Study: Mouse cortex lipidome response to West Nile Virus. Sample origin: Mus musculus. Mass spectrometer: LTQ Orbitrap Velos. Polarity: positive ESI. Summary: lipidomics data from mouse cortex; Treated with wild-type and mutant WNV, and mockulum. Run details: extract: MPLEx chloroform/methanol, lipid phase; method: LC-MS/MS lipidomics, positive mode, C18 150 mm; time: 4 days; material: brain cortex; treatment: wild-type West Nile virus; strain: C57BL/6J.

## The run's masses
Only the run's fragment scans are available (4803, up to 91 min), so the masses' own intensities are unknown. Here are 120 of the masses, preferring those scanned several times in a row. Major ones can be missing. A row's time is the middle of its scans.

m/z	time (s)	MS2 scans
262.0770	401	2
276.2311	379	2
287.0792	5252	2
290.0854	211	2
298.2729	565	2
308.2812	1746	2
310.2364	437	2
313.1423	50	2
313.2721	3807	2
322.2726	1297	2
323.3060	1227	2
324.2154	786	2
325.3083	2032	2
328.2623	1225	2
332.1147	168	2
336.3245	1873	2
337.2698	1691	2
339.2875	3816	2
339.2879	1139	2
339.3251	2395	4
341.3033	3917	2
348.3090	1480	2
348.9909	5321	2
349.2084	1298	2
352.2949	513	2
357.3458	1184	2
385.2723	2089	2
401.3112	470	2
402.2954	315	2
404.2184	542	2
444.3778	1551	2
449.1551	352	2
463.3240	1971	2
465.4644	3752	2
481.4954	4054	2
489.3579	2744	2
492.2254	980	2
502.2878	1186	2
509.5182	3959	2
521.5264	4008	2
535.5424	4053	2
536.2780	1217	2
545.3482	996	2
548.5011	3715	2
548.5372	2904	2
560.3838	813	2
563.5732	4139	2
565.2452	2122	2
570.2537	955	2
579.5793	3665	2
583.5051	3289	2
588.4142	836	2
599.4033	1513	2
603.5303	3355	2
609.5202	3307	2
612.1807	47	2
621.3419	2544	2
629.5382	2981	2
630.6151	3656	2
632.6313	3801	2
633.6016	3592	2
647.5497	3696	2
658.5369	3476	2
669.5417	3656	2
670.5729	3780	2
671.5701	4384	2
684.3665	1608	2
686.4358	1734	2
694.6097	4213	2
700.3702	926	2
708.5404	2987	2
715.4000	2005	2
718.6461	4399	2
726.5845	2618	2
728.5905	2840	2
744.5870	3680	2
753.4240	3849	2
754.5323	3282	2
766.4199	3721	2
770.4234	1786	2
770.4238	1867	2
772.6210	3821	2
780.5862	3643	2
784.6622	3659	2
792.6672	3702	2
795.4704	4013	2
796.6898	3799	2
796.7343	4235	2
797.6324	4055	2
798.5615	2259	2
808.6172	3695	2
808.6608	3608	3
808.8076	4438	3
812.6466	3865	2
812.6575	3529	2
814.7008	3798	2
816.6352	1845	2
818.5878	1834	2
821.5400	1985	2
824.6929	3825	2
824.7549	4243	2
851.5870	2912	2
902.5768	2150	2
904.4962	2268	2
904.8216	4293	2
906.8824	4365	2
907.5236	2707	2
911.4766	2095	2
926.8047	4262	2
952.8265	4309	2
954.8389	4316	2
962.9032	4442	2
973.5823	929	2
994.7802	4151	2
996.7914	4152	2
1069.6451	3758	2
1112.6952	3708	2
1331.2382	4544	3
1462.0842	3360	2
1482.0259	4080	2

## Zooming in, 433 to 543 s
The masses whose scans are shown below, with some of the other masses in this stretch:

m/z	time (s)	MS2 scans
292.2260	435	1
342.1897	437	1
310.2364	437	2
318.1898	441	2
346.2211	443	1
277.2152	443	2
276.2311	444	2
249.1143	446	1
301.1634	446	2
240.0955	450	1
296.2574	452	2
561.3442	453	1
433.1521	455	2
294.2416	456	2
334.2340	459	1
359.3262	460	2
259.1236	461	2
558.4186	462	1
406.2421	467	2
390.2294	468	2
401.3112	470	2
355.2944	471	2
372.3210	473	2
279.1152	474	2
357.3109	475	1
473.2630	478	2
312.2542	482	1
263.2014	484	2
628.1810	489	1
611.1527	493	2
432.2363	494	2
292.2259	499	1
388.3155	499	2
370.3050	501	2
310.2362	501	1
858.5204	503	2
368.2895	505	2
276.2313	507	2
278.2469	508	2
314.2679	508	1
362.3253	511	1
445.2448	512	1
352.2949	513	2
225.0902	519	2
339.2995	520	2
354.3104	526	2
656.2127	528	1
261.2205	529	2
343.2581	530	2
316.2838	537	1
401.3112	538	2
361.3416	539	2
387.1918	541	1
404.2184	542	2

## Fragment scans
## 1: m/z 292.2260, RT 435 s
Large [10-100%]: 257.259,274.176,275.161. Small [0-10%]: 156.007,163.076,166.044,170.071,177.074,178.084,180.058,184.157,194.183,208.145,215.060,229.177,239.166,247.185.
Tentative composition C18H30NO2+. Some main peaks are unassigned, so the spectrum may be mixed.

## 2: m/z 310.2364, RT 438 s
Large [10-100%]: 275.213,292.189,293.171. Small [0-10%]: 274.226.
Composition C18H32NO3+; not identified further. This scan alone may not settle the call. Some main peaks are unassigned, so the spectrum may be mixed.

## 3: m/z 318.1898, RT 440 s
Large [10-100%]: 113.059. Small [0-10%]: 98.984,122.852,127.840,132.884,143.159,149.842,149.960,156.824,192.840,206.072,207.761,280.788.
Tentative composition C15H28NO6+. This scan alone may not settle the call. Confidence 0.69.
Assigned peaks: 113.059 C6H9O2+

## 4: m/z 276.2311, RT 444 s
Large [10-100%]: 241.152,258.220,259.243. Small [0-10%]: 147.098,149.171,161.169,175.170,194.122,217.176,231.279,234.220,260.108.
Composition C18H30NO+; not identified further. This scan alone may not settle the call. Some main peaks are unassigned, so the spectrum may be mixed.

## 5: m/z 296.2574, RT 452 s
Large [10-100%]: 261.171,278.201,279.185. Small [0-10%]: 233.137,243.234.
Tentative composition C18H34NO2+. This ion alone may not settle the call. Some main peaks are unassigned, so the spectrum may be mixed.

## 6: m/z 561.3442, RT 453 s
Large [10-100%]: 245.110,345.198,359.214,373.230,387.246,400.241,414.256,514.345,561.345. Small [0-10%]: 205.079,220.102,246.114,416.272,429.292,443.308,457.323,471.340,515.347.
Tentative formulas, best first: C30H49N4O4S+ 0.12.

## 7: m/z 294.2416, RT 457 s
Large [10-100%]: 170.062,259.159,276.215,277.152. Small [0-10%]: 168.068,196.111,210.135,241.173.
Composition C18H32NO2+; not identified further. This scan alone may not settle the call. Some main peaks are unassigned, so the spectrum may be mixed.

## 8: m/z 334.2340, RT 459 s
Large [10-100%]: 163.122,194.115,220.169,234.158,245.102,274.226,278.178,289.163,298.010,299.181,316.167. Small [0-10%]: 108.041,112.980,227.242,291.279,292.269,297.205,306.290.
Composition C18H33NNaO3+; not identified further. This ion alone may not settle the call. Confidence 0.98.
Assigned peaks: 220.169 C14H22NO+ | 194.115 C9H17NNaO2+ | 108.041 C4H7NNaO+

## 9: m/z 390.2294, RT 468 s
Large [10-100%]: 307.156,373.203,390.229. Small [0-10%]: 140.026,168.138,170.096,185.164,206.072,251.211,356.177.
Tentative formulas, best first: C22H33ClN3O+ 0.50. Neutral losses: NH3 to 373.203. Small ions: 170.096 C12H12N+.

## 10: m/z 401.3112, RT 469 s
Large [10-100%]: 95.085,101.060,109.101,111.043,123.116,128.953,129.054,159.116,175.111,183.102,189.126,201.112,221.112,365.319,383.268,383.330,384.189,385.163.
Small ions: 159.116 C12H15+, 129.054 C6H9O3+, 123.116 C9H15+, 109.101 C8H13+, 101.060 C5H9O2+, 95.085 C7H11+.

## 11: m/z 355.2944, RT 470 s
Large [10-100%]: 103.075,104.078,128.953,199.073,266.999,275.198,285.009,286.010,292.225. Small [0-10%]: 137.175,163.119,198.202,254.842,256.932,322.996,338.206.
Likely siloxane background ion. Confidence 0.95.

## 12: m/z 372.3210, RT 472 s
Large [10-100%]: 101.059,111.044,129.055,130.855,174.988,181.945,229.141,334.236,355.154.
Small ions: 129.055 C6H9O3+, 111.044 C6H7O2+, 101.059 C5H9O2+.

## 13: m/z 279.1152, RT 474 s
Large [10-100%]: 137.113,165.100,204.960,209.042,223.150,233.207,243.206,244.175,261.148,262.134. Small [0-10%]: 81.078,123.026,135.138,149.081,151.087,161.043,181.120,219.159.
Small ions: 151.087 C8H11N2O+.

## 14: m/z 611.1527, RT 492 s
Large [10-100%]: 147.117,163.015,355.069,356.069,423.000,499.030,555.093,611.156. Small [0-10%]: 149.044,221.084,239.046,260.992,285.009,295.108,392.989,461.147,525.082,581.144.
Neutral losses: C4H8 to 555.093. Small ions: 147.117 C11H15+.

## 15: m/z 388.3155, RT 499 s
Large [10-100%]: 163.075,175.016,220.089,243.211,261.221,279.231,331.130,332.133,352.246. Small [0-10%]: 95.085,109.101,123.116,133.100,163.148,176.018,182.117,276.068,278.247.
Small ions: 123.116 C9H15+, 109.101 C8H13+, 95.085 C7H11+.

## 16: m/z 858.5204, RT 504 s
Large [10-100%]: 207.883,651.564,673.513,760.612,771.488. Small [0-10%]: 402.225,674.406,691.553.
Composition C46H78NNaO10P+; not identified further. This ion alone may not settle the call.

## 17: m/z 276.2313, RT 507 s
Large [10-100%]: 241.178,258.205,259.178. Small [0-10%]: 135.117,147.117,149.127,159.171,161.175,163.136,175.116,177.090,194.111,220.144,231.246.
Composition C18H30NO+; not identified further. This scan alone may not settle the call. Some main peaks are unassigned, so the spectrum may be mixed.

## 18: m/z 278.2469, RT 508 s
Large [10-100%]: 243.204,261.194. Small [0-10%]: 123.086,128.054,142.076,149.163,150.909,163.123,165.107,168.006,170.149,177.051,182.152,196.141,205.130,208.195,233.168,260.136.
Composition C18H32NO+; not identified further. This scan alone may not settle the call. Some main peaks are unassigned, so the spectrum may be mixed.

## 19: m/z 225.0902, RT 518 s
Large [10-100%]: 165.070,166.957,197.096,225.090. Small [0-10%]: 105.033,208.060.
[M+H-H2O]+ of C15H14O3; best candidate, uncertain: methyl 2-hydroxy-2,2-diphenylacetate, COC(=O)C(O)(c1ccccc1)c1ccccc1. Confidence 0.68.
Ranked candidates for C15H14O3 [M+H-H2O]+: methyl 2-hydroxy-2,2-diphenylacetate, COC(=O)C(O)(c1ccccc1)c1ccccc1 68% | none of these 32%
Assigned peaks: 225.090 C15H13O2+ (precursor) | 197.096 C14H13O+ (CO lost) | 165.070 C13H9+ (C2H4O2 lost) | 105.033 C7H5O+

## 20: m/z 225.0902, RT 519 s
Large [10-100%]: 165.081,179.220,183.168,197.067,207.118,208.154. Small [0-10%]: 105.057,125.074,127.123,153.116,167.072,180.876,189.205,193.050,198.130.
Composition C15H13O2+; not identified further. This scan alone may not settle the call. Some main peaks are unassigned, so the spectrum may be mixed.

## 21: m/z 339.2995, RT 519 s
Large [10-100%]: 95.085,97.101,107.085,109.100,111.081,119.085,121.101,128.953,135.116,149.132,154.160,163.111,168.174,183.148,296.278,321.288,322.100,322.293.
Tentative composition C20H39N2O2+. Confidence 0.53.
Assigned peaks: 321.288 C20H37N2O+ (H2O lost) | 183.148 C10H19N2O+ | 168.174 C11H22N+ | 163.111 C11H15O+ | 149.132 C11H17+ | 135.116 C10H15+ | 121.101 C9H13+ | 119.085 C9H11+ | 109.100 C8H13+ | 107.085 C8H11+ | 97.101 C7H13+ | 95.085 C7H11+

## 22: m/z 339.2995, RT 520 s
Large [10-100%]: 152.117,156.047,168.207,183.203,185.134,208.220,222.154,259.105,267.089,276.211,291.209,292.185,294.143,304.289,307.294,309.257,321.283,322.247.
Tentative composition C20H39N2O2+. This scan alone may not settle the call. Some main peaks are unassigned, so the spectrum may be mixed.

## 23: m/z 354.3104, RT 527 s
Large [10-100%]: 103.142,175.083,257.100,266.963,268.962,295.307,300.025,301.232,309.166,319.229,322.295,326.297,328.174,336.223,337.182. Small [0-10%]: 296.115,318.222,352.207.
Likely siloxane background ion. This scan alone may not settle the call. Confidence 0.93.

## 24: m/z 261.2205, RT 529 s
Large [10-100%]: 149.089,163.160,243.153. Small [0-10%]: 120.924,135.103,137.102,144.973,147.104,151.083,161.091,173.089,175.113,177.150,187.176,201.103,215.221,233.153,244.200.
Composition C18H29O+; not identified further. This scan alone may not settle the call. Some main peaks are unassigned, so the spectrum may be mixed.

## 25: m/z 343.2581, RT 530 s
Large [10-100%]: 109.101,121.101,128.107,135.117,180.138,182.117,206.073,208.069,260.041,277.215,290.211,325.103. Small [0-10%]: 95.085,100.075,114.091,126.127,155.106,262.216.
Small ions: 135.117 C10H15+, 128.107 C7H14NO+, 126.127 C8H16N+, 121.101 C9H13+, 114.091 C6H12NO+, 109.101 C8H13+, 100.075 C5H10NO+, 95.085 C7H11+.

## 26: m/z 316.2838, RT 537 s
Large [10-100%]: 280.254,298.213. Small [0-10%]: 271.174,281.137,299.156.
Tentative composition C18H38NO3+. This scan alone may not settle the call. Some main peaks are unassigned, so the spectrum may be mixed.

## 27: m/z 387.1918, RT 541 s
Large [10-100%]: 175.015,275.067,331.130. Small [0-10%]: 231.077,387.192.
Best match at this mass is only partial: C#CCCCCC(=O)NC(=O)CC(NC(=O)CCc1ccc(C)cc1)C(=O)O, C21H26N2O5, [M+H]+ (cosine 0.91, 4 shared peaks). Tentative formulas, best first: C19H32O6P+ 0.33. Neutral losses: C4H8 to 331.130.

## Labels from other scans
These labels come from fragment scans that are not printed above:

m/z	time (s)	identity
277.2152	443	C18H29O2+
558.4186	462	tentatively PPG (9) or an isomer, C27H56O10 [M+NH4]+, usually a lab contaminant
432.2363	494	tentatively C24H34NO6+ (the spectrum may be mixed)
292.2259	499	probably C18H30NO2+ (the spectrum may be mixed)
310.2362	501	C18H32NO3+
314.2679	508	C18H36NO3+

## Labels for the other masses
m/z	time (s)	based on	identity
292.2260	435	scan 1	tentatively C18H30NO2+ (the spectrum may be mixed)
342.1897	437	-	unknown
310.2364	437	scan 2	probably C18H32NO3+ (the spectrum may be mixed)
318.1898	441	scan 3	tentatively C15H28NO6+
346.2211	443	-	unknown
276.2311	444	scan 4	probably C18H30NO+ (the spectrum may be mixed)
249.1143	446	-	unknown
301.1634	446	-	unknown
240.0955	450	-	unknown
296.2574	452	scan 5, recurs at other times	tentatively C18H34NO2+ (the spectrum may be mixed) (perhaps background, or a peak's tail)
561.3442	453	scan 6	unknown
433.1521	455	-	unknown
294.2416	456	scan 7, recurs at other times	probably C18H32NO2+ (the spectrum may be mixed) (perhaps background, or a peak's tail)
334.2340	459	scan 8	probably C18H33NNaO3+
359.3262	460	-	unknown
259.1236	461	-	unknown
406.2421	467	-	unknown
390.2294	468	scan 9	unknown
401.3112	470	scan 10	unknown
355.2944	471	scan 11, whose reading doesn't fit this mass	unknown
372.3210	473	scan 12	unknown
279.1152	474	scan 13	unknown
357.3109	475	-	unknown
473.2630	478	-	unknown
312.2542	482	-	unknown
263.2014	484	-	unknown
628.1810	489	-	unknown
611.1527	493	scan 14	unknown
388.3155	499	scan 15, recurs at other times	unknown (perhaps background, or a peak's tail)
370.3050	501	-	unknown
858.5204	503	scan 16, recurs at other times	probably C46H78NNaO10P+ (perhaps background, or a peak's tail)
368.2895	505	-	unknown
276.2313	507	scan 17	probably C18H30NO+ (the spectrum may be mixed)
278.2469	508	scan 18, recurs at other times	probably C18H32NO+ (the spectrum may be mixed) (perhaps background, or a peak's tail)
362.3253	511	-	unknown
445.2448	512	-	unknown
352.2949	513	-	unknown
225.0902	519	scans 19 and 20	tentatively methyl 2-hydroxy-2,2-diphenylacetate, C15H14O3 [M+H-H2O]+
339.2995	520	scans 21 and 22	tentatively C20H39N2O2+
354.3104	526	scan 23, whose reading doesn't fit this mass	unknown
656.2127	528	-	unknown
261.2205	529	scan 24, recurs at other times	probably C18H29O+ (the spectrum may be mixed) (perhaps background, or a peak's tail)
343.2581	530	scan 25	unknown
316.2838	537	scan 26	tentatively C18H38NO3+ (the spectrum may be mixed)
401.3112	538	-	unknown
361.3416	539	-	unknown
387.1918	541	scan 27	unknown
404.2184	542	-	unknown